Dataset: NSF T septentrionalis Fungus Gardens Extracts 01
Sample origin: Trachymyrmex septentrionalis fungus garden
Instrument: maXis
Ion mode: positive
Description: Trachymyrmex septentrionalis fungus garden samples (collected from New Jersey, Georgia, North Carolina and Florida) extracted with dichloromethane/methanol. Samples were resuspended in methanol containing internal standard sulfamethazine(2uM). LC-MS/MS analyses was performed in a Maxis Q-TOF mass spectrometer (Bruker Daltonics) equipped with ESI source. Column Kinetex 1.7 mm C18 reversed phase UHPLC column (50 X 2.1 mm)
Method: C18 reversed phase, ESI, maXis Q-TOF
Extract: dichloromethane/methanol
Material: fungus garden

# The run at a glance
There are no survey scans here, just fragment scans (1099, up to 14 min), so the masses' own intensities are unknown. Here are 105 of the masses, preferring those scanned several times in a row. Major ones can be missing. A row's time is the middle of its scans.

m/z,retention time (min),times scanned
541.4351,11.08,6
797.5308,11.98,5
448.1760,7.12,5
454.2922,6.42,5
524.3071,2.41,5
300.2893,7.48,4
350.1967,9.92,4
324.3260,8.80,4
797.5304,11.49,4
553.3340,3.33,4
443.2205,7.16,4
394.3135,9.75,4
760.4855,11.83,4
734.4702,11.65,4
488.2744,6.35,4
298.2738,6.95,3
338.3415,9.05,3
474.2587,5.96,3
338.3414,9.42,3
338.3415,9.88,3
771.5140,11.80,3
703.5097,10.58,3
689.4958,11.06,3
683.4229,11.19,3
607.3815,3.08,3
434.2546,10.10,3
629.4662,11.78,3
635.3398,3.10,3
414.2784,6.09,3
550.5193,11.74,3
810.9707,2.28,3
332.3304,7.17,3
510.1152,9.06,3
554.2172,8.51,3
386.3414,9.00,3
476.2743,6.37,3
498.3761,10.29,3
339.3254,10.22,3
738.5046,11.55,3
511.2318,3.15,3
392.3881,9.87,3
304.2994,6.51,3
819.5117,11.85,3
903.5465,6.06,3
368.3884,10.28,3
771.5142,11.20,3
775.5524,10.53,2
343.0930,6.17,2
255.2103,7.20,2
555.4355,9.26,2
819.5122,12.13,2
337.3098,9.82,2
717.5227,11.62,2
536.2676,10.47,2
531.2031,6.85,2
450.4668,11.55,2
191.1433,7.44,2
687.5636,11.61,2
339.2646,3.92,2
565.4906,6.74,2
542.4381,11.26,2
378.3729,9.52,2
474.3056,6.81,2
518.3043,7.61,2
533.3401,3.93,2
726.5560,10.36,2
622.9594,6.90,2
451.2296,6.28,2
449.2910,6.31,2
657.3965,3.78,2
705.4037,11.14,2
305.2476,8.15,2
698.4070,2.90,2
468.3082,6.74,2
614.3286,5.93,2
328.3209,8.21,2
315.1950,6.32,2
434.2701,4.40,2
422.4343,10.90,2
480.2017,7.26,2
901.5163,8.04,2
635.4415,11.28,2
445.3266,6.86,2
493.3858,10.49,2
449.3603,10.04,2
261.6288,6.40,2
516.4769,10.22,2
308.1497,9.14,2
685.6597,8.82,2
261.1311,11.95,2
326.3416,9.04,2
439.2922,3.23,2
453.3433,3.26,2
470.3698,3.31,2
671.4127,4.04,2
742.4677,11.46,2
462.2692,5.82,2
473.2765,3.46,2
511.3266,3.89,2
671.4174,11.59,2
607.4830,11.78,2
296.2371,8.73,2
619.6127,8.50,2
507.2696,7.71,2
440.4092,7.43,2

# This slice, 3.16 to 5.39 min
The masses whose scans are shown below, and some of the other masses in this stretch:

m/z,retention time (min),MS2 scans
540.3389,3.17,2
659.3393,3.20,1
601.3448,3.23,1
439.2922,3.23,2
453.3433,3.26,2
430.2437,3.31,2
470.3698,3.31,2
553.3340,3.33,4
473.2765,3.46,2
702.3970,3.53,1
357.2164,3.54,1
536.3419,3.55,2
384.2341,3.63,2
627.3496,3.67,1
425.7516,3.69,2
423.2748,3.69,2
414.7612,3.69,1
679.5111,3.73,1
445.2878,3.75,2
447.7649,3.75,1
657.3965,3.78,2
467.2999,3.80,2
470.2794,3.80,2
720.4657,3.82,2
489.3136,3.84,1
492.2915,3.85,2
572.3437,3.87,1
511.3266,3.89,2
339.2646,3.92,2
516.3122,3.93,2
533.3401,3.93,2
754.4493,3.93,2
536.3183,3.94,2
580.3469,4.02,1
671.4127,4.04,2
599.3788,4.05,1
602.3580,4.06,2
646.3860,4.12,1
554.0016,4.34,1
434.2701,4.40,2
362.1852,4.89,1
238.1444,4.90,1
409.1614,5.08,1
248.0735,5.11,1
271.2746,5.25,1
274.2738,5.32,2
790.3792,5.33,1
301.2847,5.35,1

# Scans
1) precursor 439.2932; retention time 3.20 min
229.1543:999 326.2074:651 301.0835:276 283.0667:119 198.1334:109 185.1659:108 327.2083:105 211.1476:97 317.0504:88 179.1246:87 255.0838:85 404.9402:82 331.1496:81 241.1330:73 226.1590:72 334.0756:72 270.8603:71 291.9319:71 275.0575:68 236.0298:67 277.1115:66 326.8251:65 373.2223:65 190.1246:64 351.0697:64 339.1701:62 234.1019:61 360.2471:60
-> Ion C22H39N4O5+, likely [M+H]+ of C22H38N4O5; structure open. This scan alone may not settle the call.
Fragment ions: 211.1476 C16H19+; 226.1590 C16H20N+; 229.1543 C11H21N2O3+; 234.1019 C15H12N3+; 241.1330 C15H17N2O+; 326.2074 C16H28N3O4+; 373.2223 C20H29N4O3+

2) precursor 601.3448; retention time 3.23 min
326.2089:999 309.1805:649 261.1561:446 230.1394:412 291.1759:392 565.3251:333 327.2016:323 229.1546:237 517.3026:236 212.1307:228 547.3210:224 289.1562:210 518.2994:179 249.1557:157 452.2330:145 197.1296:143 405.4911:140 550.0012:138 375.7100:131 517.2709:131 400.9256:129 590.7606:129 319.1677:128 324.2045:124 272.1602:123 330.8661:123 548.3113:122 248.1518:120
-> Losses from the precursor: 2 H2O to 565.3251.

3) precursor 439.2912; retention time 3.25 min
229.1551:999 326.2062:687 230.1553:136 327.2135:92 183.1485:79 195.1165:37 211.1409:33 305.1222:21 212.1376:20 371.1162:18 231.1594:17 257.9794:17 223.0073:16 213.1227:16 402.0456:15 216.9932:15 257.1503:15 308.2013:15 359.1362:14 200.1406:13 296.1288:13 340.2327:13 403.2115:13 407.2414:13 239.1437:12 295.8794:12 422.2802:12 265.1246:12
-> Ion C22H39N4O5+, likely [M+H]+ of C22H38N4O5; structure open. Class: Polypeptides.
Fragment ions: 183.1485 C10H19N2O+; 229.1551 C11H21N2O3+; 326.2062 C16H28N3O4+
Candidates for C22H38N4O5 [M+H]+, with the chance of each: CC(C)CC(N)C(=O)N1CCCC1C(=O)N1CCCC1C(=O)NC(CC(C)C)C(=O)O (0.06); CCC(C)C(N)C(=O)N1CCCC1C(=O)N1CCCC1C(=O)NC(CC(C)C)C(=O)O (in silico) (0.05); CCC(C)C(N)C(=O)N1CCCC1C(=O)N1CCCC1C(=O)NC(C(=O)O)C(C)CC (in silico) (0.04); other (0.85)

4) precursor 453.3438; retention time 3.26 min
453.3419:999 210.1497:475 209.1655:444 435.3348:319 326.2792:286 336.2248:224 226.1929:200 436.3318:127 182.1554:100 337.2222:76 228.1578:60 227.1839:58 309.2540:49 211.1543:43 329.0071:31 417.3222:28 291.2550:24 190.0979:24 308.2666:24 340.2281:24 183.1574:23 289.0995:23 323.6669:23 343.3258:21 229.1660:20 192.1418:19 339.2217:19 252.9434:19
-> The ion is C24H45N4O4+.
Fragment ions: 190.0979 C10H12N3O+; 209.1655 C12H21N2O+; 210.1497 C12H20NO2+; 229.1660 C10H21N4O2+; 291.2550 C17H31N4+; 309.2540 C18H33N2O2+; 326.2792 C18H36N3O2+; 337.2222 C17H29N4O3+; 417.3222 C24H41N4O2+; 453.3419 precursor

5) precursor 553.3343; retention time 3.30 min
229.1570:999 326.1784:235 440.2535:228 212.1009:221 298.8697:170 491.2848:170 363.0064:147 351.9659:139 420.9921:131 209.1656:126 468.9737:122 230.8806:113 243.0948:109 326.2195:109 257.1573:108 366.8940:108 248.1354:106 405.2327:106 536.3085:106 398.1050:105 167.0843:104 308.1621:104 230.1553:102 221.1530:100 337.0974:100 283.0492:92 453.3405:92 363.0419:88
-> Ion C26H45N6O7+, likely [M+H]+ of C26H44N6O7; structure open. This scan alone may not settle the call.
Fragment ions: 209.1656 C12H21N2O+; 221.1530 C14H21O2+; 229.1570 C14H19N3+•; 243.0948 C8H13N5O4+•; 248.1354 C8H18N5O4+; 257.1573 C6H21N6O5+; 308.1621 C17H24O5+•; 405.2327 C17H33N4O7+; 440.2535 C25H34N3O4+; 491.2848 C25H39N4O6+; 536.3085 C26H42N5O7+

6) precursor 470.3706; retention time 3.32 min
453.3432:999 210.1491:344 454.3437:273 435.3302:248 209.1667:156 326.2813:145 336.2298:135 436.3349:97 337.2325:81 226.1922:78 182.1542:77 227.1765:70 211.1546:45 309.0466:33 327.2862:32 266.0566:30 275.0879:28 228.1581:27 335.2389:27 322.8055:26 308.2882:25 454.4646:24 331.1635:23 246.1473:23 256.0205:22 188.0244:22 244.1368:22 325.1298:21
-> Ion C24H48N5O4+, likely [M+NH4]+ of C24H44N4O4; structure open. Class: Lactams.
Fragment ions: 182.1542 C11H20NO+; 210.1491 C12H20NO2+; 336.2298 C20H32O4+•; 453.3432 C24H45N4O4+
Candidates for C24H44N4O4 [M+NH4]+, with the chance of each: O=C1CCCCC(=O)NCCCCCCNC(=O)CCCCC(=O)NCCCCCCN1 (0.45); O=C1CCCCCNC(=O)CCCCCNC(=O)CCCCCNC(=O)CCCCCN1 (0.05); other (0.50)

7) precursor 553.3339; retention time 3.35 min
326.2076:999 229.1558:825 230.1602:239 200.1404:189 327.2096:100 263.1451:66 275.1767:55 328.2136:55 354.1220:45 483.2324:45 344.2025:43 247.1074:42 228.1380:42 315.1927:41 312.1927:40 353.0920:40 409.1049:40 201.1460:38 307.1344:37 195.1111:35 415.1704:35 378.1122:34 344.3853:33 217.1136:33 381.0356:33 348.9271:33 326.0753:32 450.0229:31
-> Ion C26H45N6O7+, likely [M+H]+ of C26H44N6O7; structure open.
Fragment ions: 228.1380 C15H18NO+; 247.1074 C13H15N2O3+; 263.1451 C8H19N6O4+; 315.1927 C16H23N6O+; 326.2076 C16H28N3O4+

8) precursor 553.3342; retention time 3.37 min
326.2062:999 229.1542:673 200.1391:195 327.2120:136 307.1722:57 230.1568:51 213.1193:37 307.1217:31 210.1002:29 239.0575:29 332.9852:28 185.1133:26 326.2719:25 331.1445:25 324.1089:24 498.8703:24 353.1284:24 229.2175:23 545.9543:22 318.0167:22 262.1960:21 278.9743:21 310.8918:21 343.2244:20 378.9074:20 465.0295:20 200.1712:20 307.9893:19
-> Ion C26H45N6O7+, likely [M+H]+ of C26H44N6O7; structure open. Class: Polypeptides.
Fragment ions: 200.1391 C9H18N3O2+; 229.1542 C11H21N2O3+; 307.1722 C10H23N6O5+; 326.2062 C16H28N3O4+

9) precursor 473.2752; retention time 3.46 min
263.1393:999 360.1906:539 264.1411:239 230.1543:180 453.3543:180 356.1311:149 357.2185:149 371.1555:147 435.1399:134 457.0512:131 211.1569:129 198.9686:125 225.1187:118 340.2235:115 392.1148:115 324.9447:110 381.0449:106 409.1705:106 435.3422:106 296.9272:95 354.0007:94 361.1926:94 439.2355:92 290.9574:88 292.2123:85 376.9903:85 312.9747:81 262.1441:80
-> Ion C25H37N4O5+, likely [M+H]+ of C25H36N4O5; structure open.
Fragment ions: 225.1187 C6H17N4O5+; 230.1543 C15H20NO+; 262.1441 C15H20NO3+; 263.1393 C14H19N2O3+; 292.2123 C14H30NO5+; 340.2235 C17H30N3O4+; 357.2185 C21H29N2O3+; 360.1906 C19H26N3O4+; 439.2355 C24H31N4O4+

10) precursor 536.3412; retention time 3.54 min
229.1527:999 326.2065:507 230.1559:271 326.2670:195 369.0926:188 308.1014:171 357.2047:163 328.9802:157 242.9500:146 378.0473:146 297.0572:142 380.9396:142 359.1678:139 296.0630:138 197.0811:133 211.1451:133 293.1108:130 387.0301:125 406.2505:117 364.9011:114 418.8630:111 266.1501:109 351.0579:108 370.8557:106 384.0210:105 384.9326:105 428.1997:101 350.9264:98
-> Ion formula probably C27H46N5O6+. This scan alone may not settle the call.
Fragment ions: 266.1501 C13H20N3O3+; 293.1108 C12H15N5O4+•; 296.0630 C10H10N5O6+; 308.1014 C14H16N2O6+•; 326.2065 C16H28N3O4+; 357.2047 C22H29O4+; 406.2505 C25H32N3O2+

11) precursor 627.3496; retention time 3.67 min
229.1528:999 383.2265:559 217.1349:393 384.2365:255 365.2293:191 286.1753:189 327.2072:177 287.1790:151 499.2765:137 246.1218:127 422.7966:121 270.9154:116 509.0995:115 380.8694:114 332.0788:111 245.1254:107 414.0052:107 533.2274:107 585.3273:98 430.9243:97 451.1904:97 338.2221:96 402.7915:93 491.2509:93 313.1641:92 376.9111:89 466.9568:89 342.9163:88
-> Ion C32H47N6O7+, likely [M+H]+ of C32H46N6O7; structure open.
Fragment ions: 286.1753 C13H24N3O4+; 287.1790 C22H23+; 313.1641 C16H25O6+; 327.2072 C20H27N2O2+; 338.2221 C21H28N3O+; 491.2509 C24H35N4O7+; 499.2765 C26H37N5O5+•; 585.3273 C31H45N4O7+
Candidates for C32H46N6O7 [M+H]+, with the chance of each: Isoleucine, L-prolyl-phenylalanyl-prolylglycyl-prolyl-, CCC(C)C(NC(=O)C1CCCN1C(=O)CNC(=O)C1CCCN1C(=O)C(Cc1ccccc1)NC(=O)C1CCCN1)C(=O)O (0.38); other (0.62)

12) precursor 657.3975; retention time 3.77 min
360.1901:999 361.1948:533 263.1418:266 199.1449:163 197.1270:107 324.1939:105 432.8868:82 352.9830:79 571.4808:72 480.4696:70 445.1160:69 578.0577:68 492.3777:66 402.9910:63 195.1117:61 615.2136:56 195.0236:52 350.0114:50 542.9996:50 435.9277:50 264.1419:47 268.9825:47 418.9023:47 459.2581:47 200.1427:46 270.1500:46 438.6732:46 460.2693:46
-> Ion formula probably C34H53N6O7+.
Fragment ions: 195.1117 C10H15N2O2+; 197.1270 C8H15N5O+•; 199.1449 C10H19N2O2+; 200.1427 C14H18N+; 263.1418 C19H19O+; 459.2581 C24H35N4O5+; 460.2693 C26H38NO6+
Candidates for C34H52N6O7 [M+H]+, with the chance of each: CC(C)C(N)C(=O)NC(C(=O)NC(C(=O)N1CCCC1C(=O)N1CCCC1C(=O)NC(Cc1ccccc1)C(=O)O)C(C)C)C(C)C (0.19); other (0.81)

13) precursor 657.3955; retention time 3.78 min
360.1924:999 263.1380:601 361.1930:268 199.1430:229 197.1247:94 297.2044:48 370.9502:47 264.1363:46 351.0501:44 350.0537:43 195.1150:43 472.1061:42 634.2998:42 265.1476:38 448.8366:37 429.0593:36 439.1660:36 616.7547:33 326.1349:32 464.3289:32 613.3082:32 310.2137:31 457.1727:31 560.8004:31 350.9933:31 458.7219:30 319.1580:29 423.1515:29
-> [M+H]+ of C34H52N6O7; a weak lead is CC(C)C(N)C(=O)NC(C(=O)NC(C(=O)N1CCCC1C(=O)N1CCCC1C(=O)NC(Cc1ccccc1)C(=O)O)C(C)C)C(C)C or something close to it.
Fragment ions: 197.1247 C5H17N4O4+; 263.1380 C14H19N2O3+; 360.1924 C19H26N3O4+

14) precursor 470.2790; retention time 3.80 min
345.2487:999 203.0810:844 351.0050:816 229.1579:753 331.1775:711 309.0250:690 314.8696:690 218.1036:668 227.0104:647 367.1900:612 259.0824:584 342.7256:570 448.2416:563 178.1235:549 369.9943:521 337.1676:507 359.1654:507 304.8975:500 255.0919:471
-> Ion formula probably C30H36N3O2+. This scan alone may not settle the call.

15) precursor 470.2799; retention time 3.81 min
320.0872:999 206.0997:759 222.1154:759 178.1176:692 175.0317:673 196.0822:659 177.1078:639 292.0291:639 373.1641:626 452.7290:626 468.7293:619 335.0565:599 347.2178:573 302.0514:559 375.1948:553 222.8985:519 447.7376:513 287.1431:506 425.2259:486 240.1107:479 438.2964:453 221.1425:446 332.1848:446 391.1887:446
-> Ion formula probably C30H36N3O2+. This scan alone may not settle the call.

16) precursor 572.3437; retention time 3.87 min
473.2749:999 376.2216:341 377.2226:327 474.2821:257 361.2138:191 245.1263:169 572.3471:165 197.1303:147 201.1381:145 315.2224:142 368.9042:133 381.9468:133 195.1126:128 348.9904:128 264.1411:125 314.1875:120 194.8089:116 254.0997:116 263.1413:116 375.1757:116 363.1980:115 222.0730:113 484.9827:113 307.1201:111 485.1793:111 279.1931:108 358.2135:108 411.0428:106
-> Ion formula probably C30H46N5O6+. This scan alone may not settle the call.
Fragment ions: 195.1126 C10H15N2O2+; 201.1381 C13H17N2+; 254.0997 C10H14N4O4+•; 263.1413 C17H17N3+•; 279.1931 C15H25N3O2+•; 361.2138 C23H27N3O+•; 363.1980 C27H25N+•; 376.2216 C20H30N3O4+; 377.2226 C24H29N2O2+; 473.2749 C25H37N4O5+; 474.2821 C25H38N4O5+•; 572.3471 precursor

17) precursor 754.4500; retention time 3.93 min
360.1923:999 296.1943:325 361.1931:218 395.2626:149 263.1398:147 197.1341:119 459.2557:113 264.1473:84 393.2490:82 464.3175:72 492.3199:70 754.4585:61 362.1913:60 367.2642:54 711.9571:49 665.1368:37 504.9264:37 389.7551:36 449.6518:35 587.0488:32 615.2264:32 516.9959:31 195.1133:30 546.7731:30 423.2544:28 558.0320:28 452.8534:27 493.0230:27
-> Ion C39H60N7O8+, likely [M+H]+ of C39H59N7O8; structure open.
Fragment ions: 263.1398 C14H19N2O3+; 459.2557 C19H35N6O7+
Candidates for C39H59N7O8 [M+H]+, with the chance of each: CC(C)C(N)C(=O)N1CCCC1C(=O)NC(C(=O)NC(C(=O)N1CCCC1C(=O)N1CCCC1C(=O)NC(Cc1ccccc1)C(=O)O)C(C)C)C(C)C (in silico) (0.19); CC(C)C(NC(=O)C1CCCN1)C(=O)NC(C(=O)NC(C(=O)N1CCCC1C(=O)N1CCCC1C(=O)NC(Cc1ccccc1)C(=O)O)C(C)C)C(C)C (in silico) (0.03); other (0.78)

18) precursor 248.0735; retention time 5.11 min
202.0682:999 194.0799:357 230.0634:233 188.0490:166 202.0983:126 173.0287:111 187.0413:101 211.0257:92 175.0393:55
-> Ion C13H14NO2S+, likely [M+H]+ of C13H13NO2S; structure open.
Fragment ions: 173.0287 C10H7NS+•; 202.0682 C12H12NS+; 202.0983 C13H14O2+•; 230.0634 C13H12NOS+
Candidates for C13H13NO2S [M+H]+, with the chance of each: 2-(4-methylquinolin-2-yl)sulfanylpropanoic acid, Cc1cc(SC(C)C(=O)O)nc2ccccc12 (0.21); other (0.79)

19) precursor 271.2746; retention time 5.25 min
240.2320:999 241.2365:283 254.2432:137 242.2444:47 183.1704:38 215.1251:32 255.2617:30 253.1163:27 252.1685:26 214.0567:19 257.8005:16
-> [M+H]+ of C16H34N2O; a weak lead is N-[3-(methylamino)propyl]dodecanamide, CCCCCCCCCCCC(=O)NCCCNC or something close to it. This scan alone may not settle the call.
Fragment ions: 240.2320 C15H30NO+

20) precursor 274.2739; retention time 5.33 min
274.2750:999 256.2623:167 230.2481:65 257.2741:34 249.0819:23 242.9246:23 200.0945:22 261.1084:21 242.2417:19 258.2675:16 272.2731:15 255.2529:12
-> The ion is C16H36NO2+.
Fragment ions: 230.2481 C14H32NO+; 256.2623 C16H34NO+; 274.2750 precursor

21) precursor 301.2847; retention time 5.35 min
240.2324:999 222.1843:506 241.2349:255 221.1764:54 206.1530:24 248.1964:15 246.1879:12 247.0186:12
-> [M+H]+ of C17H36N2O2; a weak lead is lauramidopropyl dimethylamine oxide, CCCCCCCCCCCC(=O)NCCC[N+](C)(C)[O-] or something close to it.
Fragment ions: 240.2324 C15H30NO+

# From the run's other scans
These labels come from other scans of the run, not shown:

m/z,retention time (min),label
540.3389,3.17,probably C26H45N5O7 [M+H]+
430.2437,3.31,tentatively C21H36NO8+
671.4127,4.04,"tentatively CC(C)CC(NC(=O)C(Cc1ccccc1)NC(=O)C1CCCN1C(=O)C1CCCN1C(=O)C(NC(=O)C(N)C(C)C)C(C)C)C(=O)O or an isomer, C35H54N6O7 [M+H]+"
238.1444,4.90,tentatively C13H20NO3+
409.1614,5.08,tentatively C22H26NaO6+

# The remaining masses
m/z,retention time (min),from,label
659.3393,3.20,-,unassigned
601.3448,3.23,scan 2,unassigned
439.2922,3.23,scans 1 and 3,probably C22H38N4O5 [M+H]+
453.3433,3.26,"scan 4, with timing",probably [M+H]+ of the molecule that gives 470.3698 (C24H44N4O4)
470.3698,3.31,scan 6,probably C24H44N4O4 [M+NH4]+
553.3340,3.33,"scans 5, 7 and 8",probably C26H44N6O7 [M+H]+
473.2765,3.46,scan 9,probably C25H36N4O5 [M+H]+
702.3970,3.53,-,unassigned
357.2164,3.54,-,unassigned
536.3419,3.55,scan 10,tentatively C27H46N5O6+
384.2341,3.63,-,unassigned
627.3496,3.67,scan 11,probably C32H46N6O7 [M+H]+
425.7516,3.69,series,"probably an ethoxylated polymer, one of a series 44.026 Da apart in neutral mass"
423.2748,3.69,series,"probably an ethoxylated polymer, one of a series 44.026 Da apart in neutral mass"
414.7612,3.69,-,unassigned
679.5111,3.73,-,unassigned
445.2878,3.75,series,"probably an ethoxylated polymer, one of a series 44.026 Da apart in neutral mass"
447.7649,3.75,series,"probably an ethoxylated polymer, one of a series 44.026 Da apart in neutral mass"
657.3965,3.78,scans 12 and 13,"tentatively CC(C)C(N)C(=O)NC(C(=O)NC(C(=O)N1CCCC1C(=O)N1CCCC1C(=O)NC(Cc1ccccc1)C(=O)O)C(C)C)C(C)C or an isomer, C34H52N6O7 [M+H]+"
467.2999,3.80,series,"probably an ethoxylated polymer, one of a series 44.026 Da apart in neutral mass"
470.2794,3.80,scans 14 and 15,tentatively C30H36N3O2+
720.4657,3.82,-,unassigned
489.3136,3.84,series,"probably an ethoxylated polymer, one of a series 44.026 Da apart in neutral mass"
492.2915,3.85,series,"probably an ethoxylated polymer, one of a series 44.026 Da apart in neutral mass"
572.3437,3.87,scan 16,tentatively C30H46N5O6+
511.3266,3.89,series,"probably an ethoxylated polymer, one of a series 44.026 Da apart in neutral mass"
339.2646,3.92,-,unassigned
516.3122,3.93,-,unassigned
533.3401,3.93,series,"probably an ethoxylated polymer, one of a series 44.026 Da apart in neutral mass"
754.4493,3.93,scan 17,probably C39H59N7O8 [M+H]+
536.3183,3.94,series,"probably an ethoxylated polymer, one of a series 44.026 Da apart in neutral mass"
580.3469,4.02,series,"probably an ethoxylated polymer, one of a series 44.026 Da apart in neutral mass"
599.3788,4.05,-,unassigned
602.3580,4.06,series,"probably an ethoxylated polymer, one of a series 44.026 Da apart in neutral mass"
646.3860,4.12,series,"probably an ethoxylated polymer, one of a series 44.026 Da apart in neutral mass"
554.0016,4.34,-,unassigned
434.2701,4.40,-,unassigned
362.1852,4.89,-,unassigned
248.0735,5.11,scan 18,probably C13H13NO2S [M+H]+
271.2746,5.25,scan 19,"tentatively N-[3-(methylamino)propyl]dodecanamide or an isomer, C16H34N2O [M+H]+, usually a lab contaminant"
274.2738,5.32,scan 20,C16H36NO2+
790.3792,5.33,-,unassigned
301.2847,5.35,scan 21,"tentatively lauramidopropyl dimethylamine oxide or an isomer, C17H36N2O2 [M+H]+, usually a lab contaminant"

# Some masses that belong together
- At 3.31 min, 2 masses probably come from one molecule, C24H44N4O4: 470.3698 [M+NH4]+ and 453.3433 [M+H]+.